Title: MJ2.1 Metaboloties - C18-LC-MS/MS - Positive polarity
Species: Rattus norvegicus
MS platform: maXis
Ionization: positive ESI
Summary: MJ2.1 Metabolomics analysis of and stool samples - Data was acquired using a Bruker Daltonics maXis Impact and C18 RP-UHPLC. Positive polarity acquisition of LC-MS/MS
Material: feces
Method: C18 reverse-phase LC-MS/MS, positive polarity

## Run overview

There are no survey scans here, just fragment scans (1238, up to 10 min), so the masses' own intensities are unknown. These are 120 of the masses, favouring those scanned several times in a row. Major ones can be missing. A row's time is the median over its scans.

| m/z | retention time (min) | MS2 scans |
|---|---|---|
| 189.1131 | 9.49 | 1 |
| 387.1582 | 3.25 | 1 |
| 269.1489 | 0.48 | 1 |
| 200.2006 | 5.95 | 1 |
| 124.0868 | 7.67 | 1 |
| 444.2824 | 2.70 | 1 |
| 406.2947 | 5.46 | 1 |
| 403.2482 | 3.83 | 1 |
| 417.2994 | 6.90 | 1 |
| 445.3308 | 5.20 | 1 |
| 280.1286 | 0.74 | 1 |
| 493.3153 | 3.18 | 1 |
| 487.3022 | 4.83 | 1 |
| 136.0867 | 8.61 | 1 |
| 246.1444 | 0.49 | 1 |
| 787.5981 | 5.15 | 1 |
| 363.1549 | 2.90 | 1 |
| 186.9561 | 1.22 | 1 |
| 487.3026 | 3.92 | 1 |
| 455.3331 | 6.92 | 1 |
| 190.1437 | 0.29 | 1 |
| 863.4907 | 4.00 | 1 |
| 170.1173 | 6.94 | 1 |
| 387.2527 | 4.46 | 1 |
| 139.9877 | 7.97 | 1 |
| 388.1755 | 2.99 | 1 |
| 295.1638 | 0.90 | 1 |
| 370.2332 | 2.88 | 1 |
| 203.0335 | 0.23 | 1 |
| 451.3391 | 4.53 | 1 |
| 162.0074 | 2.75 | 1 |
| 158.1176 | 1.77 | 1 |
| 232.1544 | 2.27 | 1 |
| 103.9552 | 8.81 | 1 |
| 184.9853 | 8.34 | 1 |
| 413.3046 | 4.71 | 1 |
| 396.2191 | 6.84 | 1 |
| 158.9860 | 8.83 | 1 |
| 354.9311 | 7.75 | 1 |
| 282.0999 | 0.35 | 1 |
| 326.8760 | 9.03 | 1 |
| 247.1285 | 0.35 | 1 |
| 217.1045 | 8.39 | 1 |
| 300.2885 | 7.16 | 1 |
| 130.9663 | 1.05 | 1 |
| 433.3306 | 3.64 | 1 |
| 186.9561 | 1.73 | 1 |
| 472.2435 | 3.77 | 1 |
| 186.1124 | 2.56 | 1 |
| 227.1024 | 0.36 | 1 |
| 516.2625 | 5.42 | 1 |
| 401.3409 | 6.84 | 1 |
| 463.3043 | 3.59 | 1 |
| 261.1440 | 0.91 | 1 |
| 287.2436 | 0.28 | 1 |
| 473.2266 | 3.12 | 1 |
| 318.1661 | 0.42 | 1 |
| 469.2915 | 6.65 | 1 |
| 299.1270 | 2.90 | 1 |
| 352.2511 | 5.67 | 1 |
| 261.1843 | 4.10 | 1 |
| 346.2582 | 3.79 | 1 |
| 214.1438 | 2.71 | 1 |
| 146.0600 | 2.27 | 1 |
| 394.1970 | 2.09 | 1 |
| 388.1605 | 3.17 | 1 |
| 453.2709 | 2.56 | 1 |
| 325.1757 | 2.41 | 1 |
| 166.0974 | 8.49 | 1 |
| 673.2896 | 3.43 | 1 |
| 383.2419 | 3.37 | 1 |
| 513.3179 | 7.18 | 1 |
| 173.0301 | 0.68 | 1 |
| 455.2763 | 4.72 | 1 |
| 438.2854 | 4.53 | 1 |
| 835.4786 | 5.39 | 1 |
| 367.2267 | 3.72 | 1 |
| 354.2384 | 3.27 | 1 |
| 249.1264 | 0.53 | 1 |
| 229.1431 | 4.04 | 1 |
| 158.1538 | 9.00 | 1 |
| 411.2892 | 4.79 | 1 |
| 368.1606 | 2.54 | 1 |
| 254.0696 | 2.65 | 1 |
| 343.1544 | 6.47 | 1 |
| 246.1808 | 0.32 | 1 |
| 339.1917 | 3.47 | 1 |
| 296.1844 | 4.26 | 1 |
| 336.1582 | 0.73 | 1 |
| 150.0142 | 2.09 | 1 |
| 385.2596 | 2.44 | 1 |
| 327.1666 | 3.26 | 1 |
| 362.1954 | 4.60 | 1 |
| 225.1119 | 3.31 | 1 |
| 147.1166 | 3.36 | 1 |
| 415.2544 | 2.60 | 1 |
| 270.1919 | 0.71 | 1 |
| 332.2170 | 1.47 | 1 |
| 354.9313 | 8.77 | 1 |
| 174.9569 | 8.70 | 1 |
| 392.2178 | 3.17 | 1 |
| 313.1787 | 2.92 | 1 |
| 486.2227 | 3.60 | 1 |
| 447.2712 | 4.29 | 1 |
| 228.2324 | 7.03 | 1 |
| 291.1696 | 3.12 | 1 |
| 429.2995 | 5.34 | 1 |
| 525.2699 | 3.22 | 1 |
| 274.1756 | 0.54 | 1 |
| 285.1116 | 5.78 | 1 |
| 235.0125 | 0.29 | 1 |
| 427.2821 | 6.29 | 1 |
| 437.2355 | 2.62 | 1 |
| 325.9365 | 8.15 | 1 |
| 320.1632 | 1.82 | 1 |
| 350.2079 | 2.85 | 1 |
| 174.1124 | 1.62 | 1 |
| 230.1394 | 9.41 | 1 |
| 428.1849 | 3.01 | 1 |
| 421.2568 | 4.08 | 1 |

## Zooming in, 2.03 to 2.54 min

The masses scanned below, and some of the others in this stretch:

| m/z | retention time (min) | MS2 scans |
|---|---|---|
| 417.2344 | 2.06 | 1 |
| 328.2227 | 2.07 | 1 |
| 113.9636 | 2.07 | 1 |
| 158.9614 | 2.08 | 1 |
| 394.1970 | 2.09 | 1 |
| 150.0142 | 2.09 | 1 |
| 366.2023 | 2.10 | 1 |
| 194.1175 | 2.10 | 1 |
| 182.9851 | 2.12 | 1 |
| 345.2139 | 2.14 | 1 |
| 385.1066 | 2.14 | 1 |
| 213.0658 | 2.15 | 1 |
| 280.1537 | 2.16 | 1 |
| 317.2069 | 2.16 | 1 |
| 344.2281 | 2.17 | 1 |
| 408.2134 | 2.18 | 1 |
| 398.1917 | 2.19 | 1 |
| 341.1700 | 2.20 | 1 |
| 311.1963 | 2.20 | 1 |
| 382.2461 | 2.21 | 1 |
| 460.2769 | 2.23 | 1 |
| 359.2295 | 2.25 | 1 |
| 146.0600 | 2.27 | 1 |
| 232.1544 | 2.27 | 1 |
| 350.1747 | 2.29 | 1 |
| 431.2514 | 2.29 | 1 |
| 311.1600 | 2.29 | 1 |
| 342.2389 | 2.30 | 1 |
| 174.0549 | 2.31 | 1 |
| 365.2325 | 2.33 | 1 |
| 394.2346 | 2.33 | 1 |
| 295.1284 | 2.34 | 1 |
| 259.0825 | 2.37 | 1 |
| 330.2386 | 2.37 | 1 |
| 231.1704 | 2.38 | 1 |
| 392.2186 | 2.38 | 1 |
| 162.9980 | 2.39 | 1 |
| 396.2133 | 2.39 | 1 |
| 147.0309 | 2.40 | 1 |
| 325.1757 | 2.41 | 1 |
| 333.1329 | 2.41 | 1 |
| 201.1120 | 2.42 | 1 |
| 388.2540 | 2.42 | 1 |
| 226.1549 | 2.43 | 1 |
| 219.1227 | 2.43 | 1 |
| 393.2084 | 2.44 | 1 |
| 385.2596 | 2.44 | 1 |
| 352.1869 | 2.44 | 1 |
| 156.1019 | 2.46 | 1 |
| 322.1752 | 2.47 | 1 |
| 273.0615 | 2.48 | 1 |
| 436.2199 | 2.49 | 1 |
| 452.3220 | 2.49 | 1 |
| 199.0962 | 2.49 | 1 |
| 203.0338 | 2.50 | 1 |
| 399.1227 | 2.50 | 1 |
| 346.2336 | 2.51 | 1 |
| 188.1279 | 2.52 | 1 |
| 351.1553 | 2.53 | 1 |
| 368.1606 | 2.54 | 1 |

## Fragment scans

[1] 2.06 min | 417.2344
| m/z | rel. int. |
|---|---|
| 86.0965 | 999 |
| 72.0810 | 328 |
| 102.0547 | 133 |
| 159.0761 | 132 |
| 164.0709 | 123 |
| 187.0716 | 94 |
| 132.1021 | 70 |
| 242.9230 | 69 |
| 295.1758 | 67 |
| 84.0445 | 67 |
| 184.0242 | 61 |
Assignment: Likely formula C18H32N4O7 ([M+H]+, ion C18H33N4O7+). A better scan would help confirm this. (p = 0.88).
Peak assignments: 72.0810 C4H10N+ | 84.0445 C4H6NO+ | 86.0965 C5H12N+ | 102.0547 C4H8NO2+ | 132.1021 C6H14NO2+ | 159.0761 C6H11N2O3+ | 164.0709 C9H10NO2+ | 184.0242 C7H6NO5+ | 187.0716 C7H11N2O4+

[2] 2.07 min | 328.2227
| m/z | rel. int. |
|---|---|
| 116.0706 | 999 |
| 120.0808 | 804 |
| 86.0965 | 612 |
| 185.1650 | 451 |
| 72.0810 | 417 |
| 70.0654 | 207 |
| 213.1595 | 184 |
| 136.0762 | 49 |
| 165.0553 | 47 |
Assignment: Likely formula C16H29N3O4 ([M+H]+, ion C16H30N3O4+). (p = 1.00). Likely class: Carboxylic acids and derivatives.
Chance of each structure for C16H29N3O4 [M+H]+: Val-Ile-Pro, CCC(C)C(NC(=O)C(N)C(C)C)C(=O)N1CCCC1C(=O)O, p=0.15 | Val-Leu-Pro, CC(C)CC(NC(=O)C(N)C(C)C)C(=O)N1CCCC1C(=O)O, p=0.14 | Leu-Val-Pro, CC(C)CC(N)C(=O)NC(C(=O)N1CCCC1C(=O)O)C(C)C, p=0.08 | Ile-Val-Pro, CCC(C)C(N)C(=O)NC(C(=O)N1CCCC1C(=O)O)C(C)C, p=0.05 | something else, p=0.58
Peak assignments: 70.0654 C4H8N+ | 72.0810 C4H10N+ | 86.0965 C5H12N+ | 116.0706 C5H10NO2+ | 120.0808 C8H10N+ | 136.0762 C8H10NO+ | 165.0553 C9H9O3+ | 185.1650 C10H21N2O+ | 213.1595 C11H21N2O2+

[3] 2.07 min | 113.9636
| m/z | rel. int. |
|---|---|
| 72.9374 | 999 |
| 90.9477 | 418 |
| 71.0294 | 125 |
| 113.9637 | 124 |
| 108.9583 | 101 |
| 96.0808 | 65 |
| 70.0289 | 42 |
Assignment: Probably not a sample metabolite as such: iron adduct ion, FeC2H4NO+. (p = 0.97)

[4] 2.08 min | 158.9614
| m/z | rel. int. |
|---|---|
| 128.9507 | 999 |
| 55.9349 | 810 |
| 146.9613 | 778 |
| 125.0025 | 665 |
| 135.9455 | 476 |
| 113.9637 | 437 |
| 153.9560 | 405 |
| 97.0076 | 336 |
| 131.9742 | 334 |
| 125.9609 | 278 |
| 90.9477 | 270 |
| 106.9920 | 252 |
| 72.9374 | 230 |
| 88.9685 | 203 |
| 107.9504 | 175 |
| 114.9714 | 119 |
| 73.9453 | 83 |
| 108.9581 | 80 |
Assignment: Likely salt cluster ion. (p = 0.80)

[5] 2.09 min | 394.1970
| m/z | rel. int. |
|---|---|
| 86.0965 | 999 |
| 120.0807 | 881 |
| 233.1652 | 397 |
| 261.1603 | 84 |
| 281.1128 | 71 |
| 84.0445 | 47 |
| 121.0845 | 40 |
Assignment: [M+H]+ of C19H27N3O6; a weak lead is Ile-Phe-Asp, CCC(C)C(N)C(=O)NC(Cc1ccccc1)C(=O)NC(CC(=O)O)C(=O)O or something close to it. (p = 0.51).
Peak assignments: 84.0445 C4H6NO+ | 86.0965 C5H12N+ | 120.0807 C8H10N+ | 233.1652 C14H21N2O+ | 261.1603 C15H21N2O2+ | 281.1128 C13H17N2O5+

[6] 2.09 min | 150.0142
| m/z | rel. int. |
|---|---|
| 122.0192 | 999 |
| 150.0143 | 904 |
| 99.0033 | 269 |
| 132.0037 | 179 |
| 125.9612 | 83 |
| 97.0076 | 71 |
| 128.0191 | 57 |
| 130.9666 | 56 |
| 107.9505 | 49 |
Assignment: Losses from the precursor: H2O to 132.0037, CO to 122.0192.

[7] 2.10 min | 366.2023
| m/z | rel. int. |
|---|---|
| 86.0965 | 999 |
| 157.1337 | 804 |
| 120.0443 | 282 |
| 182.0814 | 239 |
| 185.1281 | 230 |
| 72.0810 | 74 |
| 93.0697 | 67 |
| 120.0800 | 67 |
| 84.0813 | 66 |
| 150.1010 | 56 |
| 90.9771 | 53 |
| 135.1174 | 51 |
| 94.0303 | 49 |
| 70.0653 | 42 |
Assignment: Likely formula C18H27N3O5 ([M+H]+, ion C18H28N3O5+). (p = 0.96). Likely class: Polypeptides.
Chance of each structure for C18H27N3O5 [M+H]+: Ile-Ala-Tyr, CCC(C)C(N)C(=O)NC(C)C(=O)NC(Cc1ccc(O)cc1)C(=O)O, p=0.17 | Ala-Ile-Tyr, CCC(C)C(NC(=O)C(C)N)C(=O)NC(Cc1ccc(O)cc1)C(=O)O, p=0.10 | Leu-Ala-Tyr, CC(C)CC(N)C(=O)NC(C)C(=O)NC(Cc1ccc(O)cc1)C(=O)O, p=0.06 | something else, p=0.67
Peak assignments: 70.0653 C4H8N+ | 72.0810 C4H10N+ | 84.0813 C5H10N+ | 86.0965 C5H12N+ | 93.0697 C7H9+ | 120.0443 C7H6NO+ | 120.0800 C8H10N+ | 135.1174 C10H15+ | 157.1337 C8H17N2O+ | 182.0814 C9H12NO3+ | 185.1281 C9H17N2O2+

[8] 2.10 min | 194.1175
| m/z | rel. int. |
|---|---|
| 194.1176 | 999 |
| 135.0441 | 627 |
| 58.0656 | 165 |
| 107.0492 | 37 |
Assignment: [M]+ of C11H16NO2; best candidate, uncertain: (4-carboxyphenyl)methyl-trimethylazanium, C[N+](C)(C)Cc1ccc(C(=O)O)cc1. (p = 0.58).
Chance of each structure for C11H16NO2 [M]+: (4-carboxyphenyl)methyl-trimethylazanium, C[N+](C)(C)Cc1ccc(C(=O)O)cc1, p=0.58 | (3-carboxyphenyl)methyl-trimethylazanium, C[N+](C)(C)Cc1cccc(C(=O)O)c1, p=0.06 | something else, p=0.36
Peak assignments: 58.0656 C3H8N+ | 107.0492 C7H7O+ | 135.0441 C8H7O2+ | 194.1176 precursor

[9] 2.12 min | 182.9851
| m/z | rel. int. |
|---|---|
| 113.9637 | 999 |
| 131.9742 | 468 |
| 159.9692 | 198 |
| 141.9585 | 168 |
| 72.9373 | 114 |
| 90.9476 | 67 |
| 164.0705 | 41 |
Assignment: Likely inorganic or metal-containing ion. (p = 0.80)

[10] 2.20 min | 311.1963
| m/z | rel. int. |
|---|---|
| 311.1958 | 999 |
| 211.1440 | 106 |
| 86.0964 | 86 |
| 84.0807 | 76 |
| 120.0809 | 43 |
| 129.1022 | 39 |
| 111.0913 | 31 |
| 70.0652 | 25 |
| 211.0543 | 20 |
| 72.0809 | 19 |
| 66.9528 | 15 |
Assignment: Best ion formula, uncertain: C16H27N2O4+. Another ion of the same compound would help confirm this. (p = 0.69).
Peak assignments: 70.0652 C4H8N+ | 72.0809 C4H10N+ | 84.0807 C5H10N+ | 86.0964 C5H12N+ | 111.0913 C6H11N2+ | 120.0809 C8H10N+ | 129.1022 C6H13N2O+ | 211.1440 C11H19N2O2+ | 311.1958 precursor

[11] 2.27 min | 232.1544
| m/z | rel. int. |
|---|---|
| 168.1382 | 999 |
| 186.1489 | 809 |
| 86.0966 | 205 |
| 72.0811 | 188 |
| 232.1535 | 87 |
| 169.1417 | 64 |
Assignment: The ion is C11H22NO4+. (p = 1.00).
Peak assignments: 72.0811 C4H10N+ | 86.0966 C5H12N+ | 168.1382 C10H18NO+ | 186.1489 C10H20NO2+ | 232.1535 precursor

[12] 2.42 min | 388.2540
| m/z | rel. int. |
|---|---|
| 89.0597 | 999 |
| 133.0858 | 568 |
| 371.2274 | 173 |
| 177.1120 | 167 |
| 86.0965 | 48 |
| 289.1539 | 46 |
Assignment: [M+NH4]+ of C16H34O9; best candidate, uncertain: Octaethylene glycol, OCCOCCOCCOCCOCCOCCOCCOCCO. (p = 0.53). Likely class: Organooxygen compounds.
Chance of each structure for C16H34O9 [M+NH4]+: Octaethylene glycol, OCCOCCOCCOCCOCCOCCOCCOCCO, p=0.53 | something else, p=0.47
Peak assignments: 89.0597 C4H9O2+ | 133.0858 C6H13O3+ | 177.1120 C8H17O4+ | 371.2274 C16H35O9+

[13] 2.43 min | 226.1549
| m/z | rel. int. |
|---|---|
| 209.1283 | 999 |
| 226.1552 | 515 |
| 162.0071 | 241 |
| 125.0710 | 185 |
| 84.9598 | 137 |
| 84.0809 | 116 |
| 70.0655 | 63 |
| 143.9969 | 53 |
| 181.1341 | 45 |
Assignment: Best ion formula, uncertain: C11H20N3O2+. (p = 0.60).
Chance of each structure for C11H19N3O2 [M+H]+: NCCCCC1NC(=O)C2CCCN2C1=O, p=0.35 | something else, p=0.65
Peak assignments: 70.0655 C4H8N+ | 84.0809 C5H10N+ | 125.0710 C6H9N2O+ | 181.1341 C10H17N2O+ | 209.1283 C11H17N2O2+ | 226.1552 precursor

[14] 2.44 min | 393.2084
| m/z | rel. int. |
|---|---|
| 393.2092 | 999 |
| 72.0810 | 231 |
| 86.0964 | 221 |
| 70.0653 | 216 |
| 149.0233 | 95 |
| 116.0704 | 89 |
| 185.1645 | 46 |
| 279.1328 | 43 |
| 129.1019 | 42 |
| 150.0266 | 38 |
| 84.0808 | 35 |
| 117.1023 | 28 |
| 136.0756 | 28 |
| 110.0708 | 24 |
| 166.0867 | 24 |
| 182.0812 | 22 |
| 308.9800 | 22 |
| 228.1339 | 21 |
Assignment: Comes out with scan 12, and together they fit one molecule, C16H34O9, as [M+NH4]+ there and [M+Na]+ here. From this scan alone: By mass alone: 166.0867 C9H12NO2+, 136.0756 C8H10NO+, 117.1023 C5H13N2O+, 116.0704 C5H10NO2+, 110.0708 C5H8N3+, 86.0964 C5H12N+, 84.0808 C5H10N+, 72.0810 C4H10N+, 70.0653 C4H8N+. Commonly read as 86.0964 (leucine or isoleucine immonium), 70.0653 (proline immonium), though other structures fit. Ranked ion formulas (unconfirmed): C14H29N6O7+ 0.31.

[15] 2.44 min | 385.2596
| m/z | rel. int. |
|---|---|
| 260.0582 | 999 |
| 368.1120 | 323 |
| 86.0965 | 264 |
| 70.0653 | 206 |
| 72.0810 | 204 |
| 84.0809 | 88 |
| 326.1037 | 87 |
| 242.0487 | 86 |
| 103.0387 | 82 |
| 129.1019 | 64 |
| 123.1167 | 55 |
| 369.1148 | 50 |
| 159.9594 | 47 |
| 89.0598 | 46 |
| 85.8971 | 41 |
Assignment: By mass alone: 129.1019 C6H13N2O+, 123.1167 C9H15+, 103.0387 C4H7O3+, 86.0965 C5H12N+, 84.0809 C5H10N+, 72.0810 C4H10N+, 70.0653 C4H8N+. Commonly read as 86.0965 (leucine or isoleucine immonium), 70.0653 (proline immonium), though other structures fit.

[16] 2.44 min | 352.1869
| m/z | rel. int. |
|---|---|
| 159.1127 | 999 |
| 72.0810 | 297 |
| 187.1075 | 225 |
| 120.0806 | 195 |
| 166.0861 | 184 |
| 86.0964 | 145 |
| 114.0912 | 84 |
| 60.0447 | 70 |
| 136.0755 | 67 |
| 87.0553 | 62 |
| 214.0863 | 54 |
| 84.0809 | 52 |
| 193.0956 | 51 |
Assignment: [M+H]+ of C17H25N3O5; a weak lead is Val-Ser-Phe, CC(C)C(N)C(=O)NC(CO)C(=O)NC(Cc1ccccc1)C(=O)O or something close to it. (p = 0.68).
Peak assignments: 60.0447 C2H6NO+ | 72.0810 C4H10N+ | 84.0809 C5H10N+ | 86.0964 C5H12N+ | 87.0553 C3H7N2O+ | 114.0912 C6H12NO+ | 120.0806 C8H10N+ | 136.0755 C8H10NO+ | 159.1127 C7H15N2O2+ | 166.0861 C9H12NO2+ | 187.1075 C8H15N2O3+

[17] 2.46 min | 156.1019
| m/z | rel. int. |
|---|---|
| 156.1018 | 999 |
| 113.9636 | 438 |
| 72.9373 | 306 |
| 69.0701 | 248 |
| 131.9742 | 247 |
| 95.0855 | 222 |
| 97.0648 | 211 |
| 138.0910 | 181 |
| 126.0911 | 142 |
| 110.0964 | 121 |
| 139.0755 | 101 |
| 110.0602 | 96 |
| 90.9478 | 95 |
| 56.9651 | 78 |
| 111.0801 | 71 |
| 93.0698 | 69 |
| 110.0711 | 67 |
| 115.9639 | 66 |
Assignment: The ion is C8H14NO2+. (p = 0.92).
Peak assignments: 69.0701 C5H9+ | 93.0698 C7H9+ | 95.0855 C7H11+ | 97.0648 C6H9O+ | 110.0602 C6H8NO+ | 110.0964 C7H12N+ | 111.0801 C7H11O+ | 126.0911 C7H12NO+ | 138.0910 C8H12NO+ | 139.0755 C8H11O2+ | 156.1018 precursor

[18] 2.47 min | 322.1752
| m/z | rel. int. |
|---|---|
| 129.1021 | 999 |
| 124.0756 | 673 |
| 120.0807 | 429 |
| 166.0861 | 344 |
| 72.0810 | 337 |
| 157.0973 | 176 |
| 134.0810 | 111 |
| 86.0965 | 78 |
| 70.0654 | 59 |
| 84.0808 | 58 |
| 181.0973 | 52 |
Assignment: Likely formula C16H23N3O4 ([M+H]+, ion C16H24N3O4+). (p = 0.99).
Peak assignments: 70.0654 C4H8N+ | 72.0810 C4H10N+ | 84.0808 C5H10N+ | 86.0965 C5H12N+ | 120.0807 C8H10N+ | 124.0756 C7H10NO+ | 129.1021 C6H13N2O+ | 134.0810 C5H12NO3+ | 157.0973 C7H13N2O2+ | 166.0861 C9H12NO2+ | 181.0973 C9H13N2O2+

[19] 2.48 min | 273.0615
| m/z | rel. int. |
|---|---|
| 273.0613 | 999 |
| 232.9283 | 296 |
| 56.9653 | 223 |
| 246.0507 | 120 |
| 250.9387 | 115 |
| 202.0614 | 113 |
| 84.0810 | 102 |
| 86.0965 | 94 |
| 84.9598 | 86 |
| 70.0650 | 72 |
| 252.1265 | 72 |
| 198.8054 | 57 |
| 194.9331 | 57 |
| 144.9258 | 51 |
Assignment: Likely metal adduct ion. (p = 0.52)

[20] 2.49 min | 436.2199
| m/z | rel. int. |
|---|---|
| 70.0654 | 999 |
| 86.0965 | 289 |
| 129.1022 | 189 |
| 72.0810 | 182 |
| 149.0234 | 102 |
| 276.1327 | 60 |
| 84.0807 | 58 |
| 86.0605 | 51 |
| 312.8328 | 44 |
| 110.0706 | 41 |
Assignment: By mass alone: 129.1022 C6H13N2O+, 86.0965 C5H12N+, 86.0605 C4H8NO+, 84.0807 C5H10N+, 72.0810 C4H10N+, 70.0654 C4H8N+. Commonly read as 86.0965 (leucine or isoleucine immonium), 70.0654 (proline immonium), though other structures fit. Ranked ion formulas (unconfirmed): C23H31N3NaO4+ 0.15.

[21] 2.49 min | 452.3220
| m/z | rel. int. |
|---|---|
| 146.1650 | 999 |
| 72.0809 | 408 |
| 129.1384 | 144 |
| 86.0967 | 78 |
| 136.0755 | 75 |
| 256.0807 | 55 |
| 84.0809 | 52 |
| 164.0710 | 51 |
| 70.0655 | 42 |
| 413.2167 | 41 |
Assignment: By mass alone: 146.1650 C7H20N3+, 136.0755 C8H10NO+, 129.1384 C7H17N2+, 86.0967 C5H12N+, 84.0809 C5H10N+, 72.0809 C4H10N+. Ranked ion formulas (unconfirmed): C23H42N5O4+ 0.30.

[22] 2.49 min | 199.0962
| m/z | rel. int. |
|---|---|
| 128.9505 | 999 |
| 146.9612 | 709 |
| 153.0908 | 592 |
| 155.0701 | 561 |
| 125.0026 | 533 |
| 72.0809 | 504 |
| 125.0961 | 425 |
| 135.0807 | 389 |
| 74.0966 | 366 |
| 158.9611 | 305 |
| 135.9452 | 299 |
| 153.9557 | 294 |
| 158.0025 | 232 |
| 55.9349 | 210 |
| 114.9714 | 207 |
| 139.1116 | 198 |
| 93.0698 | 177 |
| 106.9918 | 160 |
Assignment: Likely formula C10H14O4 ([M+H]+, ion C10H15O4+). Some main peaks are unassigned, so the spectrum may be mixed.

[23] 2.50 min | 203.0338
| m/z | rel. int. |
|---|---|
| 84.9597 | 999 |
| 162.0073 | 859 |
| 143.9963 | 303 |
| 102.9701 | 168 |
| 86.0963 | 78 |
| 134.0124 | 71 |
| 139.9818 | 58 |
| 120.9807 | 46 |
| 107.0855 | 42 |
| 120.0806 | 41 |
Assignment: Probably not a sample metabolite as such: calcium adduct ion, CaC5H11N2O4+. (p = 0.66)

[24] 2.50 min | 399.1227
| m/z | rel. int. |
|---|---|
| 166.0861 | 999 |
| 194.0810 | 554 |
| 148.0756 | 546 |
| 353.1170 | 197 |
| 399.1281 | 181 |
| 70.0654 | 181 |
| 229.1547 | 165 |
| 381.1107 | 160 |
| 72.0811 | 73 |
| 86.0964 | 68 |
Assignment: Losses from the precursor: CH2O2 to 353.1170. By mass alone: 86.0964 C5H12N+, 72.0811 C4H10N+, 70.0654 C4H8N+. Commonly read as 70.0654 (proline immonium), though other structures fit. Ranked ion formulas (unconfirmed): C17H23N2O7S+ 0.22.

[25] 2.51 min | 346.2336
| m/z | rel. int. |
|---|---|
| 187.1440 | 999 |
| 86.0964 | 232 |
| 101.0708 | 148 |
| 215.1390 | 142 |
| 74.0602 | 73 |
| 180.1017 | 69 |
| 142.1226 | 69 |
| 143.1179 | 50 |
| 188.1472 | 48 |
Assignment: Likely formula C16H31N3O5 ([M+H]+, ion C16H32N3O5+). (p = 0.98).
Chance of each structure for C16H31N3O5 [M+H]+: Thr-Ile-Ile, CCC(C)C(NC(=O)C(NC(=O)C(N)C(C)O)C(C)CC)C(=O)O, p=0.13 | Thr-Ile-Leu, CCC(C)C(NC(=O)C(N)C(C)O)C(=O)NC(CC(C)C)C(=O)O, p=0.07 | Thr-Leu-Ile, CCC(C)C(NC(=O)C(CC(C)C)NC(=O)C(N)C(C)O)C(=O)O, p=0.05 | something else, p=0.75
Peak assignments: 74.0602 C3H8NO+ | 86.0964 C5H12N+ | 101.0708 C4H9N2O+ | 142.1226 C8H16NO+ | 143.1179 C7H15N2O+ | 180.1017 C10H14NO2+ | 187.1440 C9H19N2O2+ | 215.1390 C10H19N2O3+

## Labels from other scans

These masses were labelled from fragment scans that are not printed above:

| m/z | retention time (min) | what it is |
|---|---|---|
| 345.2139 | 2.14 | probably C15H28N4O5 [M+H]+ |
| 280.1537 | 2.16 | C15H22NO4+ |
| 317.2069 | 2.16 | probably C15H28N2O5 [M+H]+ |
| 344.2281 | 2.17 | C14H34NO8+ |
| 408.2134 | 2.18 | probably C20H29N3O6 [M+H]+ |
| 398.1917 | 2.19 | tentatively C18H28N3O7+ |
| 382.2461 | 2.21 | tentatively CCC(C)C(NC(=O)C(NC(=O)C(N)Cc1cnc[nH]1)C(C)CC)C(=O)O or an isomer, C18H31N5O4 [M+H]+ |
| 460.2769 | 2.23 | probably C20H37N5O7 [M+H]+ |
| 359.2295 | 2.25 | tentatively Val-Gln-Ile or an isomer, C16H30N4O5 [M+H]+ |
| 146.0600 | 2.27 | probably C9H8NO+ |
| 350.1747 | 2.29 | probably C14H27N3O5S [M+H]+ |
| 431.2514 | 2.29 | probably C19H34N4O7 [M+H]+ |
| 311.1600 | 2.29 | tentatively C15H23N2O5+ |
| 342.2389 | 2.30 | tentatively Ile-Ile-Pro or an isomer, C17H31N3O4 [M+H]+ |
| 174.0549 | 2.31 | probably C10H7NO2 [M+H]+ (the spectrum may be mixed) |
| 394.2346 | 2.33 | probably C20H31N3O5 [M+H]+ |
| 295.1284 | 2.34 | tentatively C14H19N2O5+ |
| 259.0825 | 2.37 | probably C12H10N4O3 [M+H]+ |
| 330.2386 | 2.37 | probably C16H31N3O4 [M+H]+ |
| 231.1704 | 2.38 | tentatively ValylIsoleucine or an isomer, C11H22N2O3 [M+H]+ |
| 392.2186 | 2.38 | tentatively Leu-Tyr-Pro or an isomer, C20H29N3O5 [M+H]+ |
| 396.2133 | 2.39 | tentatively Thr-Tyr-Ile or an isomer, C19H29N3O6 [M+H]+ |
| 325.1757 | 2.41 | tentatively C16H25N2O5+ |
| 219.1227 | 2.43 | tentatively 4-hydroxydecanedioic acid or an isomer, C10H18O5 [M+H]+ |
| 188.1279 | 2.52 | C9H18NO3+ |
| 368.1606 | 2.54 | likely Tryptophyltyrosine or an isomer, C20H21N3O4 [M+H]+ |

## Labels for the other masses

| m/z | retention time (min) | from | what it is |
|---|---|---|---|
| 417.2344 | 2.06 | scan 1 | probably C18H32N4O7 [M+H]+ |
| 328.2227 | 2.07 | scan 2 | probably C16H29N3O4 [M+H]+ |
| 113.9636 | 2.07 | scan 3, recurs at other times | probably an iron adduct ion (perhaps background, or a peak's tail) |
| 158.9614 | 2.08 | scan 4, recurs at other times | probably a salt cluster ion (perhaps background, or a peak's tail) |
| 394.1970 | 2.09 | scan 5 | tentatively Ile-Phe-Asp or an isomer, C19H27N3O6 [M+H]+ |
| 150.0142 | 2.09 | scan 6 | unassigned |
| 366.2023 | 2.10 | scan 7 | probably C18H27N3O5 [M+H]+ |
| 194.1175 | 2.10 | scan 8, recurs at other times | tentatively (4-carboxyphenyl)methyl-trimethylazanium, C11H16NO2 [M]+, usually a lab contaminant (perhaps background, or a peak's tail) |
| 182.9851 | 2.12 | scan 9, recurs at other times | probably an inorganic or metal-containing ion (perhaps background, or a peak's tail) |
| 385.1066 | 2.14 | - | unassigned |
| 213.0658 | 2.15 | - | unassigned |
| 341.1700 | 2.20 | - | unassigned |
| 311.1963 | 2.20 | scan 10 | tentatively C16H27N2O4+ |
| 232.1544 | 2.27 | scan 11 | C11H22NO4+ |
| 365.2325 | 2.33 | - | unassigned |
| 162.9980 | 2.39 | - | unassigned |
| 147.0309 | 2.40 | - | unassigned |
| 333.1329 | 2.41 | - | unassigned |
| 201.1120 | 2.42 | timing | probably [M+H-H2O]+ of the molecule that gives 219.1227 (tentatively 4-hydroxydecanedioic acid or an isomer) |
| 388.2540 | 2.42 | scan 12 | tentatively Octaethylene glycol, C16H34O9 [M+NH4]+, usually a lab contaminant |
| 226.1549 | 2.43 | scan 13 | tentatively C11H20N3O2+ |
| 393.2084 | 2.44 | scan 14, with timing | probably [M+Na]+ of the molecule that gives 388.2540 (tentatively Octaethylene glycol), usually a lab contaminant |
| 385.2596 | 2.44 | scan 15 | unassigned |
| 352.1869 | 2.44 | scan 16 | tentatively Val-Ser-Phe or an isomer, C17H25N3O5 [M+H]+ |
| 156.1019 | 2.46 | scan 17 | C8H14NO2+ |
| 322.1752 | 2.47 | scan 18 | probably C16H23N3O4 [M+H]+ |
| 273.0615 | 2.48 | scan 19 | probably a metal adduct ion |
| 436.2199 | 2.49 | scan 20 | unassigned |
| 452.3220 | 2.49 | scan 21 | unassigned |
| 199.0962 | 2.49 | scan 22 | probably C10H14O4 [M+H]+ (the spectrum may be mixed) |
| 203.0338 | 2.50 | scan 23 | probably a calcium adduct ion |
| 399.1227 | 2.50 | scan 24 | unassigned |
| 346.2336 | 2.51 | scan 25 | probably C16H31N3O5 [M+H]+ |
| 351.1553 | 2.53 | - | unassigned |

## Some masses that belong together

- At 2.42 min, 2 masses probably come from one molecule, tentatively Octaethylene glycol (C16H34O9), usually a lab contaminant: 388.2540 [M+NH4]+ and 393.2084 [M+Na]+.
- At 2.43 min, 2 masses probably come from one molecule, tentatively 4-hydroxydecanedioic acid or an isomer (C10H18O5): 219.1227 [M+H]+ and 201.1120 [M+H-H2O]+.